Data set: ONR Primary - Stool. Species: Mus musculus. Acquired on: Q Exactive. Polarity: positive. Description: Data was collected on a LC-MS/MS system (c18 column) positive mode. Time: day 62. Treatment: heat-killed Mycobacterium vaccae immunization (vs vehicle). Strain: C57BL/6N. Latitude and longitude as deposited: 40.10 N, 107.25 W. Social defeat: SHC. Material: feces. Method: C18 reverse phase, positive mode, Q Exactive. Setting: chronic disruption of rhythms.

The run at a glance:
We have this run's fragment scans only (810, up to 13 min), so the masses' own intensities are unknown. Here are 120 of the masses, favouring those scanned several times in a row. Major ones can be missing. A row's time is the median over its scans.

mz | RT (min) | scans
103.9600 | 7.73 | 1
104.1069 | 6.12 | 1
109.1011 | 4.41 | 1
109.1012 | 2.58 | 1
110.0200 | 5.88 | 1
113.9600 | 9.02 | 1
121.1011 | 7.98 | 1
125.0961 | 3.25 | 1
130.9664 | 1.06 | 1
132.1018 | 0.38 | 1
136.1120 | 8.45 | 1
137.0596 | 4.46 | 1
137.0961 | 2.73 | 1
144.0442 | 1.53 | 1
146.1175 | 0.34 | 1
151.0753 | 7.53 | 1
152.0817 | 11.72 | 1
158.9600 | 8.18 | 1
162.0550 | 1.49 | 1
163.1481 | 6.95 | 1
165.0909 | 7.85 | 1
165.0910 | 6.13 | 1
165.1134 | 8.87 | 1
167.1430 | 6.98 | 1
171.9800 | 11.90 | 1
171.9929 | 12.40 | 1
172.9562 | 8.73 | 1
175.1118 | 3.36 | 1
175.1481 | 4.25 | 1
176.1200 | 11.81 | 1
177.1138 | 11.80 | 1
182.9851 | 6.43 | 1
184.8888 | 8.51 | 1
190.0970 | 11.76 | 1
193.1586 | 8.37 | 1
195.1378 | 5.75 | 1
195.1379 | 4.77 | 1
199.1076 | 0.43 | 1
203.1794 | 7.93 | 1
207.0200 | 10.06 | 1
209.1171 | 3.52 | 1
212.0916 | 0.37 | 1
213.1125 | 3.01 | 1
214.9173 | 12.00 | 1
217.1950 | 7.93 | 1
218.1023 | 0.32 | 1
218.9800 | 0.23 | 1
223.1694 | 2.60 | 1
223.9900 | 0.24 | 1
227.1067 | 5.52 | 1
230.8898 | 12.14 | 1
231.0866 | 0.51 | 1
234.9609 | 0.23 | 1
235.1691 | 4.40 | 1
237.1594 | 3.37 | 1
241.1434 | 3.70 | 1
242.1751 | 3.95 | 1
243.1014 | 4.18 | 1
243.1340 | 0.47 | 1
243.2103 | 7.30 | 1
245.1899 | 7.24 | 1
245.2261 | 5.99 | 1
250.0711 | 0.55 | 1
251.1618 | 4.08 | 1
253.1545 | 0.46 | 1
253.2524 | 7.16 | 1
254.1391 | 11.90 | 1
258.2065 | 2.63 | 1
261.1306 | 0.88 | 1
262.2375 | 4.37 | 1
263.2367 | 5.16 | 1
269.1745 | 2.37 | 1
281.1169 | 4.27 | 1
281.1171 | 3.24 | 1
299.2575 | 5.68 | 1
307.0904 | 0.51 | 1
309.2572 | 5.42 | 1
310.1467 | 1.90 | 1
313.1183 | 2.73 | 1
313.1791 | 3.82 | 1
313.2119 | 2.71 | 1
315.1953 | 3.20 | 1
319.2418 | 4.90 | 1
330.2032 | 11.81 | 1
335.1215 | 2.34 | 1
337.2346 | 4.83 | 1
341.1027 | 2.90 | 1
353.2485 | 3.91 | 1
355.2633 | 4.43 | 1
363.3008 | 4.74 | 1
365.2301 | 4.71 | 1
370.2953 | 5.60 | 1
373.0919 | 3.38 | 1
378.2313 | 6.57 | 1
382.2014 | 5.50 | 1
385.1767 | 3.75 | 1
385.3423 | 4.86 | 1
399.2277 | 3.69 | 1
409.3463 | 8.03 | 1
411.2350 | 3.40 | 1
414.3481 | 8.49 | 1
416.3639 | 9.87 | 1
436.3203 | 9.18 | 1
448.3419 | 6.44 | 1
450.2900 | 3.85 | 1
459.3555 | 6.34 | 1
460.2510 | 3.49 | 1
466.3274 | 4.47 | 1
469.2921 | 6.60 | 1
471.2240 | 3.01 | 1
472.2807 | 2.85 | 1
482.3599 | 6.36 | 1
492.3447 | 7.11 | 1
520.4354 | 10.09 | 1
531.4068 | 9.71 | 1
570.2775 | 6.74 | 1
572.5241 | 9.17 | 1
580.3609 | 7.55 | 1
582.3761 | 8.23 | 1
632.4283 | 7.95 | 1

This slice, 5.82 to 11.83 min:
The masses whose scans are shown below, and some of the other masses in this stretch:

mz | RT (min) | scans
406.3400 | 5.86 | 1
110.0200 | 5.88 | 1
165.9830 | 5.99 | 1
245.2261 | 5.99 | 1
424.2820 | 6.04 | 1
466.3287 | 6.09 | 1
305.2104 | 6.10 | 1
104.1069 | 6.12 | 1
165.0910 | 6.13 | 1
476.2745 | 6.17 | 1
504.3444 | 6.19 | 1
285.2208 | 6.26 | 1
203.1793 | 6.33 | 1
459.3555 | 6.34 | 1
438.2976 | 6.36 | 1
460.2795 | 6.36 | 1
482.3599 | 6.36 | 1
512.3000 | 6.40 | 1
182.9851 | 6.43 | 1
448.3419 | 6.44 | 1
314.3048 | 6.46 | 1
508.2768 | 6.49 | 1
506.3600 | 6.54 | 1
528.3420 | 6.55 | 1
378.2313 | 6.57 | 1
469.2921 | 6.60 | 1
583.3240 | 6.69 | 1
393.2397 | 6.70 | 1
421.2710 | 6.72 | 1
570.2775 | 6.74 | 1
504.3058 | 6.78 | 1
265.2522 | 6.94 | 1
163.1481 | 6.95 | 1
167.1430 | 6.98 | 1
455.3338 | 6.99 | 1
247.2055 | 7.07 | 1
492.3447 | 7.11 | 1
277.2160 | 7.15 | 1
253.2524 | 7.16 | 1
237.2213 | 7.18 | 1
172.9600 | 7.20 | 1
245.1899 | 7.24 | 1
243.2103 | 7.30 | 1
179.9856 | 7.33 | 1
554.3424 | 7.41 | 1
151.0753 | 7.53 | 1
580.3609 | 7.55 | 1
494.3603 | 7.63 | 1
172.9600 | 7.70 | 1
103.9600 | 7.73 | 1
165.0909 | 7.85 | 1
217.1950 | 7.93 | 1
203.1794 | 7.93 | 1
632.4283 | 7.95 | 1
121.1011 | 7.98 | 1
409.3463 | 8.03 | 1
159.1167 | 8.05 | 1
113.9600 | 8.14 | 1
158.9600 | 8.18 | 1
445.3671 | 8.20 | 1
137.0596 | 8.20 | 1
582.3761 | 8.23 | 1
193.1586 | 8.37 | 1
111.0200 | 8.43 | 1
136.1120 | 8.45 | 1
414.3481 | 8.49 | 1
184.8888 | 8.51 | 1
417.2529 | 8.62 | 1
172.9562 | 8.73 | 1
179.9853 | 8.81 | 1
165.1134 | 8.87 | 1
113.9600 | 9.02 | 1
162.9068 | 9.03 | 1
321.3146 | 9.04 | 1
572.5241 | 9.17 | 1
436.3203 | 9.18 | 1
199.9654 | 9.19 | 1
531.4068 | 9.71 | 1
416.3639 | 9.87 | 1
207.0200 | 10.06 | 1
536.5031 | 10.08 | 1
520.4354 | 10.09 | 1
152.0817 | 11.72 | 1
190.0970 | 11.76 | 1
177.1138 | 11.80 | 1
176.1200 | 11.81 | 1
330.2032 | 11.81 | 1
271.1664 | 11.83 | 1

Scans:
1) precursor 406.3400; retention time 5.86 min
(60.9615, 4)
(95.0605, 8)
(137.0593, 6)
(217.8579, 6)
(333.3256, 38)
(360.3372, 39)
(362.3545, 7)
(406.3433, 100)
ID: Ion C24H44N3O2+, likely [M+H]+ of C24H43N3O2; structure open. Likely class: Carboxylic acids and derivatives.
Peak assignments:
- m/z 95.0605 C5H7N2+
- m/z 137.0593 C8H9O2+
- m/z 333.3256 C22H41N2+ loss of C2H3NO2
- m/z 360.3372 C23H42N3+ loss of CH2O2
- m/z 362.3545 C23H44N3+ loss of CO2
- m/z 406.3433 precursor

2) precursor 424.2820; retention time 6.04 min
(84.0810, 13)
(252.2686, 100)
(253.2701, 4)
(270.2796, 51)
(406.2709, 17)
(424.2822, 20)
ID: Ion C20H43NO6P+, likely [M+H]+ of C20H42NO6P; structure open. Likely class: Glycerophospholipids.
Peak assignments:
- m/z 84.0810 C5H10N+
- m/z 252.2686 C17H34N+ loss of C3H9O6P
- m/z 270.2796 C17H36NO+ loss of C3H7O5P
- m/z 406.2709 C20H41NO5P+ loss of H2O
- m/z 424.2822 precursor

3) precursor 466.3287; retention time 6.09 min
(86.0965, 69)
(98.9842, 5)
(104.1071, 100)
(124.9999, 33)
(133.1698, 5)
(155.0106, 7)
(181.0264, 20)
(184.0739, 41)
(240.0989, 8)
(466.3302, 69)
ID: Ion C23H49NO6P+, likely [M+H]+ of C23H48NO6P; structure open. Likely class: Glycerophospholipids.
Peak assignments:
- m/z 86.0965 C5H12N+
- m/z 98.9842 H4O4P+
- m/z 104.1071 C5H14NO+
- m/z 124.9999 C2H6O4P+
- m/z 155.0106 C3H8O5P+
- m/z 181.0264 C5H10O5P+
- m/z 184.0739 C5H15NO4P+
- m/z 240.0989 C8H19NO5P+
- m/z 466.3302 precursor

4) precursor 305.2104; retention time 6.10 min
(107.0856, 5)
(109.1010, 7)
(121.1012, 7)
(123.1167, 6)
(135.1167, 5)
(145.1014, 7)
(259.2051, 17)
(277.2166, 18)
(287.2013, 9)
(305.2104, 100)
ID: Ion formula C19H29O3+; adduct and structure open.
Peak assignments:
- m/z 107.0856 C8H11+ loss of C11H18O3
- m/z 109.1010 C8H13+ loss of C11H16O3
- m/z 121.1012 C9H13+ loss of C10H16O3
- m/z 123.1167 C9H15+ loss of C10H14O3
- m/z 135.1167 C10H15+ loss of C9H14O3
- m/z 145.1014 C11H13+ loss of C8H16O3
- m/z 259.2051 C18H27O+ loss of CH2O2
- m/z 277.2166 C18H29O2+ loss of CO
- m/z 287.2013 C19H27O2+ loss of H2O
- m/z 305.2104 precursor

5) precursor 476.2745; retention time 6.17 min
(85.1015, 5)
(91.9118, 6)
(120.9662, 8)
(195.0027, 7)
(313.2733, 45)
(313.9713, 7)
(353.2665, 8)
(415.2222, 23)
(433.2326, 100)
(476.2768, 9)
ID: [M+Na]+ of LPE 16:0, C21H44NO7P; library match, given at the level the spectrum supports. Belongs to lysophosphatidylethanolamine.
Peak assignments:
- m/z 85.1015 C6H13+
- m/z 195.0027 C3H9NaO6P+
- m/z 313.2733 C19H37O3+ loss of C2H7NNaO4P
- m/z 353.2665 C19H38NaO4+ loss of C2H6NO3P
- m/z 415.2222 C19H37NaO6P+ loss of C2H7NO
- m/z 433.2326 C19H39NaO7P+ loss of C2H5N
- m/z 476.2768 precursor

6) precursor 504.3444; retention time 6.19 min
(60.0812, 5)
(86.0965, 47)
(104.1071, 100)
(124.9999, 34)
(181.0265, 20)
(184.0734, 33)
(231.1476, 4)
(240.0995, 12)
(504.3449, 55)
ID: Ion C26H51NO6P+, likely [M+H]+ of C26H50NO6P; structure open. Likely class: Glycerophospholipids.
Peak assignments:
- m/z 60.0812 C3H10N+
- m/z 86.0965 C5H12N+
- m/z 104.1071 C5H14NO+
- m/z 124.9999 C2H6O4P+
- m/z 181.0265 C5H10O5P+
- m/z 184.0734 C5H15NO4P+
- m/z 240.0995 C8H19NO5P+
- m/z 504.3449 precursor

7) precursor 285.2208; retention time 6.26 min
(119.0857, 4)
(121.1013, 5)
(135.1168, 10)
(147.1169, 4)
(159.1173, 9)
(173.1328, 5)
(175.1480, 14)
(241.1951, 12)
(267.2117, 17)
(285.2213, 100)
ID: Ion formula C20H29O+; adduct and structure open.
Peak assignments:
- m/z 119.0857 C9H11+ loss of C11H18O
- m/z 121.1013 C9H13+ loss of C11H16O
- m/z 135.1168 C10H15+ loss of C10H14O
- m/z 147.1169 C11H15+ loss of C9H14O
- m/z 159.1173 C12H15+ loss of C8H14O
- m/z 173.1328 C13H17+ loss of C7H12O
- m/z 175.1480 C13H19+ loss of C7H10O
- m/z 241.1951 C18H25+ loss of C2H4O
- m/z 267.2117 C20H27+ loss of H2O
- m/z 285.2213 precursor

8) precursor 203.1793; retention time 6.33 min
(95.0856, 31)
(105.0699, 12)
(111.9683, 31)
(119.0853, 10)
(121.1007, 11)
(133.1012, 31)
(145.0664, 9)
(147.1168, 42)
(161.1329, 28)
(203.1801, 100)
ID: Ion C15H23+, likely [M+H-H2O]+ of C15H24O; structure open. A better scan would help confirm this.
Peak assignments:
- m/z 95.0856 C7H11+ loss of C8H12
- m/z 105.0699 C8H9+ loss of C7H14
- m/z 119.0853 C9H11+ loss of C6H12
- m/z 121.1007 C9H13+ loss of C6H10
- m/z 133.1012 C10H13+ loss of C5H10
- m/z 147.1168 C11H15+ loss of C4H8
- m/z 161.1329 C12H17+ loss of C3H6
- m/z 203.1801 precursor

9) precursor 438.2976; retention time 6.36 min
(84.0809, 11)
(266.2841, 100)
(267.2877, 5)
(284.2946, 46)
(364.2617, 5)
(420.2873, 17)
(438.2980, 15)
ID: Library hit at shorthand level: LPE O-16:1 | C21H44NO6P | [M+H]+. Double-bond position and branching are not determined. (ether lysophosphatidylethanolamine).
Peak assignments:
- m/z 84.0809 C5H10N+
- m/z 266.2841 C18H36N+ loss of C3H9O6P
- m/z 284.2946 C18H38NO+ loss of C3H7O5P
- m/z 364.2617 C18H39NO4P+ loss of C3H6O2
- m/z 420.2873 C21H43NO5P+ loss of H2O
- m/z 438.2980 precursor

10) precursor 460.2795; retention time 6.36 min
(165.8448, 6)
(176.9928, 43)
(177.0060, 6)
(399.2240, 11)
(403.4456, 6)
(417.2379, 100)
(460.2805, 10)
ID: Comes out with scan 9, and together they fit one molecule, C21H44NO6P, as [M+H]+ there and [M+Na]+ here. Tentatively the lipid LPE O-16:1 (C21H44NO6P, [M+Na]+).
Peak assignments:
- m/z 176.9928 C3H7NaO5P+
- m/z 417.2379 C19H39NaO6P+ loss of C2H5N
- m/z 460.2805 precursor

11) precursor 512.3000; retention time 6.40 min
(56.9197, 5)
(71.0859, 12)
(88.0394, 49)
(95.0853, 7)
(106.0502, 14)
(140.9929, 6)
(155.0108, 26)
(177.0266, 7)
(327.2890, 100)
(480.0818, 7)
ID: Tentatively the lipid LPS 17:0 (C23H46NO9P, [M+H]+).
Peak assignments:
- m/z 71.0859 C5H11+
- m/z 88.0394 C3H6NO2+
- m/z 95.0853 C7H11+
- m/z 106.0502 C3H8NO3+
- m/z 155.0108 C3H8O5P+
- m/z 327.2890 C20H39O3+ loss of C3H8NO6P

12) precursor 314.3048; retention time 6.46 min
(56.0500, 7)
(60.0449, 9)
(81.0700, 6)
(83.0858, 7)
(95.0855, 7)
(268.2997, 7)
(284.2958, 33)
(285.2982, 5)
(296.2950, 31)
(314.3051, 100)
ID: Ion formula C19H40NO2+; adduct and structure open.
Peak assignments:
- m/z 56.0500 C3H6N+
- m/z 60.0449 C2H6NO+
- m/z 81.0700 C6H9+
- m/z 83.0858 C6H11+
- m/z 95.0855 C7H11+
- m/z 268.2997 C18H38N+ loss of CH2O2
- m/z 284.2958 C18H38NO+ loss of CH2O
- m/z 296.2950 C19H38NO+ loss of H2O
- m/z 314.3051 precursor
Ranked candidates for C19H39NO2 [M+H]+:
- 2-amino-1-hydroxynonadecan-3-one, CCCCCCCCCCCCCCCCC(=O)C(N)CO, p=20%
- none of these, p=80%

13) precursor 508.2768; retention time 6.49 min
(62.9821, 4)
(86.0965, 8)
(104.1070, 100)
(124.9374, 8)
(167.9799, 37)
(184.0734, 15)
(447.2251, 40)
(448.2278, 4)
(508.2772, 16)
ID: Fragments with one fitting formula: 104.1070 C5H14NO+, 86.0965 C5H12N+. Commonly read as 104.1070 (choline), though other structures fit.

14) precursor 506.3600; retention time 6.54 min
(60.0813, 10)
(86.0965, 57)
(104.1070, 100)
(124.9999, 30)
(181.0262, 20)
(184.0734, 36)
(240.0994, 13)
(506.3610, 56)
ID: [M+H]+ of LPC O-18:2, C26H52NO6P.
Peak assignments:
- m/z 60.0813 C3H10N+
- m/z 86.0965 C5H12N+
- m/z 104.1070 C5H14NO+
- m/z 124.9999 C2H6O4P+
- m/z 181.0262 C5H10O5P+
- m/z 184.0734 C5H15NO4P+
- m/z 240.0994 C8H19NO5P+
- m/z 506.3610 precursor

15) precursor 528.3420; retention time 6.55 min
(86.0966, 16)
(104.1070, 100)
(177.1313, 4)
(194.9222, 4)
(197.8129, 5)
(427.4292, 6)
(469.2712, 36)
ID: Appears at about the same time as scan 14, and the two masses fit one molecule, C26H52NO6P, as [M+H]+ there and [M+Na]+ here. Likely the lipid LPC O-18:2 (C26H52NO6P, [M+Na]+).
Peak assignments:
- m/z 86.0966 C5H12N+
- m/z 104.1070 C5H14NO+

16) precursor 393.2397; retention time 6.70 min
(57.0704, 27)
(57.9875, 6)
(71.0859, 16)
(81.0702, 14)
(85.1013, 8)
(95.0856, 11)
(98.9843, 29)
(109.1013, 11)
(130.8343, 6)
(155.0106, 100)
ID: Ion formula C19H38O6P+; adduct and structure open. Likely class: Glycerophospholipids.
Peak assignments:
- m/z 57.0704 C4H9+
- m/z 71.0859 C5H11+
- m/z 81.0702 C6H9+
- m/z 85.1013 C6H13+
- m/z 95.0856 C7H11+
- m/z 98.9843 H4O4P+
- m/z 109.1013 C8H13+
- m/z 155.0106 C3H8O5P+

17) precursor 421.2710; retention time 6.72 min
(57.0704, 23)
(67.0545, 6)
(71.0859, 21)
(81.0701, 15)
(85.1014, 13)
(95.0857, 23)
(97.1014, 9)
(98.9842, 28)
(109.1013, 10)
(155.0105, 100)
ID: Ion formula C23H42KO4+; adduct and structure open. Another ion of the same compound would help confirm this.
Peak assignments:
- m/z 57.0704 C4H9+
- m/z 67.0545 C5H7+
- m/z 71.0859 C5H11+
- m/z 81.0701 C6H9+
- m/z 85.1014 C6H13+
- m/z 95.0857 C7H11+
- m/z 97.1014 C7H13+
- m/z 98.9842 C2H4KO2+
- m/z 109.1013 C8H13+
- m/z 155.0105 C5H8KO3+

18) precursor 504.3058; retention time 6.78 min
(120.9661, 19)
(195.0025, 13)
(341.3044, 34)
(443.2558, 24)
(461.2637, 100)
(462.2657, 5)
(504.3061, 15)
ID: LPE 18:0, C23H48NO7P, [M+Na]+ (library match). Branching and the place of the chain on the backbone are not determined. Class: lysophosphatidylethanolamine.
Peak assignments:
- m/z 195.0025 C3H9NaO6P+
- m/z 341.3044 C21H41O3+ loss of C2H7NNaO4P
- m/z 461.2637 C21H43NaO7P+ loss of C2H5N
- m/z 504.3061 precursor

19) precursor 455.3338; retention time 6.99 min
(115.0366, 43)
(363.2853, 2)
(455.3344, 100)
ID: Ion formula C24H48NaO6+; adduct and structure open. Likely class: Fatty Acyls.
Peak assignments:
- m/z 115.0366 C3H8NaO3+
- m/z 455.3344 precursor

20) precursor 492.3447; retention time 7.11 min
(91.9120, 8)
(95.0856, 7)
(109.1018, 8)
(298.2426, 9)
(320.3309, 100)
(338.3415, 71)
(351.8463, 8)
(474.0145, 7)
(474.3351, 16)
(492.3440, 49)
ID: Ion formula C25H51NO6P+; adduct and structure open. Likely class: Glycerophospholipids.
Peak assignments:
- m/z 95.0856 C7H11+
- m/z 109.1018 C8H13+
- m/z 320.3309 C22H42N+ loss of C3H9O6P
- m/z 338.3415 C22H44NO+ loss of C3H7O5P
- m/z 474.3351 C25H49NO5P+ loss of H2O
- m/z 492.3440 precursor

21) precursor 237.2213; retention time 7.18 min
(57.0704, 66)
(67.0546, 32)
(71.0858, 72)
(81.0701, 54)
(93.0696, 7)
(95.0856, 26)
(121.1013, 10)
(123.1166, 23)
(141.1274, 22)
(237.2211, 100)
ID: Ion formula C16H29O+; adduct and structure open.
Peak assignments:
- m/z 57.0704 C4H9+ loss of C12H20O
- m/z 67.0546 C5H7+ loss of C11H22O
- m/z 71.0858 C5H11+ loss of C11H18O
- m/z 81.0701 C6H9+ loss of C10H20O
- m/z 93.0696 C7H9+ loss of C9H20O
- m/z 95.0856 C7H11+ loss of C9H18O
- m/z 121.1013 C9H13+ loss of C7H16O
- m/z 123.1166 C9H15+ loss of C7H14O
- m/z 141.1274 C9H17O+ loss of C7H12
- m/z 237.2211 precursor

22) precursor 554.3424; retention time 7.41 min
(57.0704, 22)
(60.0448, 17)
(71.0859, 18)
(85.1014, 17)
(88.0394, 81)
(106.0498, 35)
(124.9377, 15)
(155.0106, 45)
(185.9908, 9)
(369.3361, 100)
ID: [M+H]+ of LPS 20:0, C26H52NO9P.
Peak assignments:
- m/z 57.0704 C4H9+
- m/z 60.0448 C2H6NO+
- m/z 71.0859 C5H11+
- m/z 85.1014 C6H13+
- m/z 88.0394 C3H6NO2+
- m/z 106.0498 C3H8NO3+
- m/z 155.0106 C3H8O5P+
- m/z 369.3361 C23H45O3+ loss of C3H8NO6P

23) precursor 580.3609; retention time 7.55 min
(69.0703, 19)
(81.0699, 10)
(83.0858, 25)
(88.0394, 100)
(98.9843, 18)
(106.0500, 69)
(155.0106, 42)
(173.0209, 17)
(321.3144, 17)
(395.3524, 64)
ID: Tentatively the lipid LPS 22:1 (C28H54NO9P, [M+H]+).
Peak assignments:
- m/z 69.0703 C5H9+
- m/z 81.0699 C6H9+
- m/z 83.0858 C6H11+
- m/z 88.0394 C3H6NO2+
- m/z 98.9843 H4O4P+
- m/z 106.0500 C3H8NO3+
- m/z 155.0106 C3H8O5P+
- m/z 173.0209 C3H10O6P+
- m/z 321.3144 C22H41O+
- m/z 395.3524 C25H47O3+ loss of C3H8NO6P

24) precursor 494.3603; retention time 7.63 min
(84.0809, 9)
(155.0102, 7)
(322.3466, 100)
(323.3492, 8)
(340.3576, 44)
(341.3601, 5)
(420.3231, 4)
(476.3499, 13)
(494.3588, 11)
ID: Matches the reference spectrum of LPE O-20:1: C25H52NO6P, ion [M+H]+. Compound class: ether lysophosphatidylethanolamine.
Peak assignments:
- m/z 155.0102 C3H8O5P+
- m/z 322.3466 C22H44N+ loss of C3H9O6P
- m/z 340.3576 C22H46NO+ loss of C3H7O5P
- m/z 420.3231 C22H47NO4P+ loss of C3H6O2
- m/z 476.3499 C25H51NO5P+ loss of H2O
- m/z 494.3588 precursor

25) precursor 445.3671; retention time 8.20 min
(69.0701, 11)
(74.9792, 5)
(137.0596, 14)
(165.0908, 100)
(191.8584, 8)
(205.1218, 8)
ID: Ion formula C29H49O3+; adduct and structure open. Likely class: Prenol lipids.
Peak assignments:
- m/z 69.0701 C5H9+
- m/z 137.0596 C8H9O2+
- m/z 165.0908 C10H13O2+
- m/z 205.1218 C13H17O2+

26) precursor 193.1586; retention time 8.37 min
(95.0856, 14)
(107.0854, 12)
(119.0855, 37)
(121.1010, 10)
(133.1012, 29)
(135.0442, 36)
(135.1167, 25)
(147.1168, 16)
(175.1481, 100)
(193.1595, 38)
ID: Ion C13H21O+, likely [M+H]+ of C13H20O; structure open.
Peak assignments:
- m/z 95.0856 C7H11+ loss of C6H10O
- m/z 107.0854 C8H11+ loss of C5H10O
- m/z 119.0855 C9H11+ loss of C4H10O
- m/z 121.1010 C9H13+ loss of C4H8O
- m/z 133.1012 C10H13+ loss of C3H8O
- m/z 135.1167 C10H15+ loss of C3H6O
- m/z 147.1168 C11H15+ loss of C2H6O
- m/z 175.1481 C13H19+ loss of H2O
- m/z 193.1595 precursor

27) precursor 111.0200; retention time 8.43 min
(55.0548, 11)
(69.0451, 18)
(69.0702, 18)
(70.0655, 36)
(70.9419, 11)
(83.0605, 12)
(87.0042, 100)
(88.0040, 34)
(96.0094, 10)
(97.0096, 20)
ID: Unassigned.

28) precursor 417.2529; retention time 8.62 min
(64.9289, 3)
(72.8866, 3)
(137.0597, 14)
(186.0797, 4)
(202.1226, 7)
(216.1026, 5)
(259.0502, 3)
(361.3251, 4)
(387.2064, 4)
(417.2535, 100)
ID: Tentative formulas, best first: C27H33N2O2+ 0.31.

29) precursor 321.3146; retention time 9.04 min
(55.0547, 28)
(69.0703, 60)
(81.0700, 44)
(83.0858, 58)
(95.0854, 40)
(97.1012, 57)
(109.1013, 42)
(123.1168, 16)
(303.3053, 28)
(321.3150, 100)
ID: Ion formula C22H41O+; adduct and structure open. Likely class: Fatty Acyls.
Peak assignments:
- m/z 55.0547 C4H7+
- m/z 69.0703 C5H9+
- m/z 81.0700 C6H9+
- m/z 83.0858 C6H11+
- m/z 95.0854 C7H11+
- m/z 97.1012 C7H13+
- m/z 109.1013 C8H13+
- m/z 123.1168 C9H15+ loss of C13H26O
- m/z 303.3053 C22H39+ loss of H2O
- m/z 321.3150 precursor

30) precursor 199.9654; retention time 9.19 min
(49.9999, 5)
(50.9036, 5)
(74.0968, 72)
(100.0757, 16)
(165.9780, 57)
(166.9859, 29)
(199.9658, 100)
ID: Tentative composition C7H6NS3+.

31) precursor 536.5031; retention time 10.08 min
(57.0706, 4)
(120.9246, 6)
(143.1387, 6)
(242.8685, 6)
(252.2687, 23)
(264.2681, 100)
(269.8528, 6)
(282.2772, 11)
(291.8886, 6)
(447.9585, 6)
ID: Tentative formulas, best first: C34H66NO3+ 0.57. Top candidate: [M+H]+ of C34H65NO3. Assuming C34H66NO3+: assigned product ions: 264.2681 C18H34N+, 252.2687 C17H34N+, 57.0706 C4H9+.

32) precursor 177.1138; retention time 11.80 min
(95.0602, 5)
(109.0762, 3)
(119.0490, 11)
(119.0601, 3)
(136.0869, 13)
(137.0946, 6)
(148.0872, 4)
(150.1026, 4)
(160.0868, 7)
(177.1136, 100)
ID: Ion formula C9H13N4+; adduct and structure open.
Peak assignments:
- m/z 95.0602 C5H7N2+ loss of C4H6N2
- m/z 109.0762 C6H9N2+ loss of C3H4N2
- m/z 119.0601 C7H7N2+ loss of C2H6N2
- m/z 136.0869 C7H10N3+ loss of C2H3N
- m/z 137.0946 C7H11N3+•
- m/z 148.0872 C8H10N3+ loss of CH3N
- m/z 150.1026 C8H12N3+ loss of HCN
- m/z 160.0868 C9H10N3+ loss of NH3
- m/z 177.1136 precursor

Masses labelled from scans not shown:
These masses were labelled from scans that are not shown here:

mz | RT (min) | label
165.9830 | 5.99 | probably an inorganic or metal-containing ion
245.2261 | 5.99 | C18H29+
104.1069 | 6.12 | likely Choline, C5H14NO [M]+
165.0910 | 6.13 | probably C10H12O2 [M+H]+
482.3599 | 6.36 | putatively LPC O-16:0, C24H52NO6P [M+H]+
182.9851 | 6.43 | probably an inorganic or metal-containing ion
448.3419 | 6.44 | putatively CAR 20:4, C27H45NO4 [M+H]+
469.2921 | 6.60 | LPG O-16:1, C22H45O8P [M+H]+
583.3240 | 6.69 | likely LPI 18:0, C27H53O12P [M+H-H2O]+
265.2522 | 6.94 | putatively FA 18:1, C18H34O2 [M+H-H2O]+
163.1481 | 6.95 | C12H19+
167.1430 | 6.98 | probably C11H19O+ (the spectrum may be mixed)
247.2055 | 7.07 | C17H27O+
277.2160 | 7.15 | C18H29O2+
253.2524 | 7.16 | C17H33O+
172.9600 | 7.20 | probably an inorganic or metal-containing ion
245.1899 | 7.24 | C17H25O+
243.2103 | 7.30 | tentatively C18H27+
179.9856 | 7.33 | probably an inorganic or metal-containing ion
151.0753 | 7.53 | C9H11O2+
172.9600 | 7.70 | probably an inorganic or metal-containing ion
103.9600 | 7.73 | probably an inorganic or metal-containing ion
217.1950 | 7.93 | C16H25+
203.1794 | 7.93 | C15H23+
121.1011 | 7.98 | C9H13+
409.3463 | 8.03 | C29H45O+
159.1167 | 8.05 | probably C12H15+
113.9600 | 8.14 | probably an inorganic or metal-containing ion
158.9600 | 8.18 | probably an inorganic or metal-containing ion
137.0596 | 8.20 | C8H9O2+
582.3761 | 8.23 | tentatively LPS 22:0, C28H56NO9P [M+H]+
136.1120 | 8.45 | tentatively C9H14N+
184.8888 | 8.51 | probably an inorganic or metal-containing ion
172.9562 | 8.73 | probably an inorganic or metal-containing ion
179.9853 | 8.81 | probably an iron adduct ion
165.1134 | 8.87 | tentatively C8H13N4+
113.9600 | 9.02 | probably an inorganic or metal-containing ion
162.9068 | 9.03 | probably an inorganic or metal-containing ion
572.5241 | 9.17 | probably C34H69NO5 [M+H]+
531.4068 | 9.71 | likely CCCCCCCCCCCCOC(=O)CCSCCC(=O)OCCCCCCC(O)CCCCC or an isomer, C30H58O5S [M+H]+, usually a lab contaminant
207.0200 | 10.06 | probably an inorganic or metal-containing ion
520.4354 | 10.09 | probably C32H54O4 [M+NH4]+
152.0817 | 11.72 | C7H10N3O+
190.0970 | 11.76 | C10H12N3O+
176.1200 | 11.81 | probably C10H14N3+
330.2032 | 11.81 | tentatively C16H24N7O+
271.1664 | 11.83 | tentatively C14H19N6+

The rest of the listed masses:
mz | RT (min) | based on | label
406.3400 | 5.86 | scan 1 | probably C24H43N3O2 [M+H]+
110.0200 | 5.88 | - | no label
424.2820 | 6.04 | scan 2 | probably C20H42NO6P [M+H]+
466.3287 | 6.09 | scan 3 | probably C23H48NO6P [M+H]+
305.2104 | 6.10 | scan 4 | C19H29O3+
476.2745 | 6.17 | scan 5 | putatively LPE 16:0, C21H44NO7P [M+Na]+
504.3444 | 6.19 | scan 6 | probably C26H50NO6P [M+H]+
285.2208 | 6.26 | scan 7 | C20H29O+
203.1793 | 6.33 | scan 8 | probably C15H24O [M+H-H2O]+
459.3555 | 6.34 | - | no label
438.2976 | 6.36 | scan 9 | putatively LPE O-16:1, C21H44NO6P [M+H]+
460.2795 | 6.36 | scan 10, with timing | probably [M+Na]+ of the molecule that gives 438.2976 (putatively LPE O-16:1)
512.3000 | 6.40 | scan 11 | tentatively LPS 17:0, C23H46NO9P [M+H]+
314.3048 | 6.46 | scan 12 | C19H40NO2+
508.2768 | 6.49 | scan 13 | no label
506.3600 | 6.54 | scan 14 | LPC O-18:2, C26H52NO6P [M+H]+
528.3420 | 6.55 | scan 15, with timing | probably [M+Na]+ of the molecule that gives 506.3600 (LPC O-18:2)
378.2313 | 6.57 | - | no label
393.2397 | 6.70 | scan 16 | C19H38O6P+
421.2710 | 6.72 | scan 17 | probably C23H42KO4+
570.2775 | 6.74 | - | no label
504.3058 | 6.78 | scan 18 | putatively LPE 18:0, C23H48NO7P [M+Na]+
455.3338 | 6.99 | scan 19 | C24H48NaO6+
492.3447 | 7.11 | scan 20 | C25H51NO6P+
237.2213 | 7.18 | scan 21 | C16H29O+
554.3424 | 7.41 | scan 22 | LPS 20:0, C26H52NO9P [M+H]+
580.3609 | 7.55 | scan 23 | tentatively LPS 22:1, C28H54NO9P [M+H]+
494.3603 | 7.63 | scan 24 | putatively LPE O-20:1, C25H52NO6P [M+H]+
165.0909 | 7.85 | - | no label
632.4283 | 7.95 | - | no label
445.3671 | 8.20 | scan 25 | C29H49O3+
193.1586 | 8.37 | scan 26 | probably C13H20O [M+H]+
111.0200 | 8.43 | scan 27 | no label
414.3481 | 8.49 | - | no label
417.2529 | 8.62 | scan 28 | no label
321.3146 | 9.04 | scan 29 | C22H41O+
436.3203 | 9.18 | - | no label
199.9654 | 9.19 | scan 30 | tentatively C7H6NS3+
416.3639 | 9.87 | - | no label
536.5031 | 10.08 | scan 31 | no label
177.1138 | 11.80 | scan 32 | C9H13N4+

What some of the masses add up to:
- At 6.36 min, 2 masses probably come from one molecule, putatively LPE O-16:1 (C21H44NO6P): 438.2976 [M+H]+ and 460.2795 [M+Na]+.
- At 6.54 min, 2 masses probably come from one molecule, LPC O-18:2 (C26H52NO6P): 506.3600 [M+H]+ and 528.3420 [M+Na]+.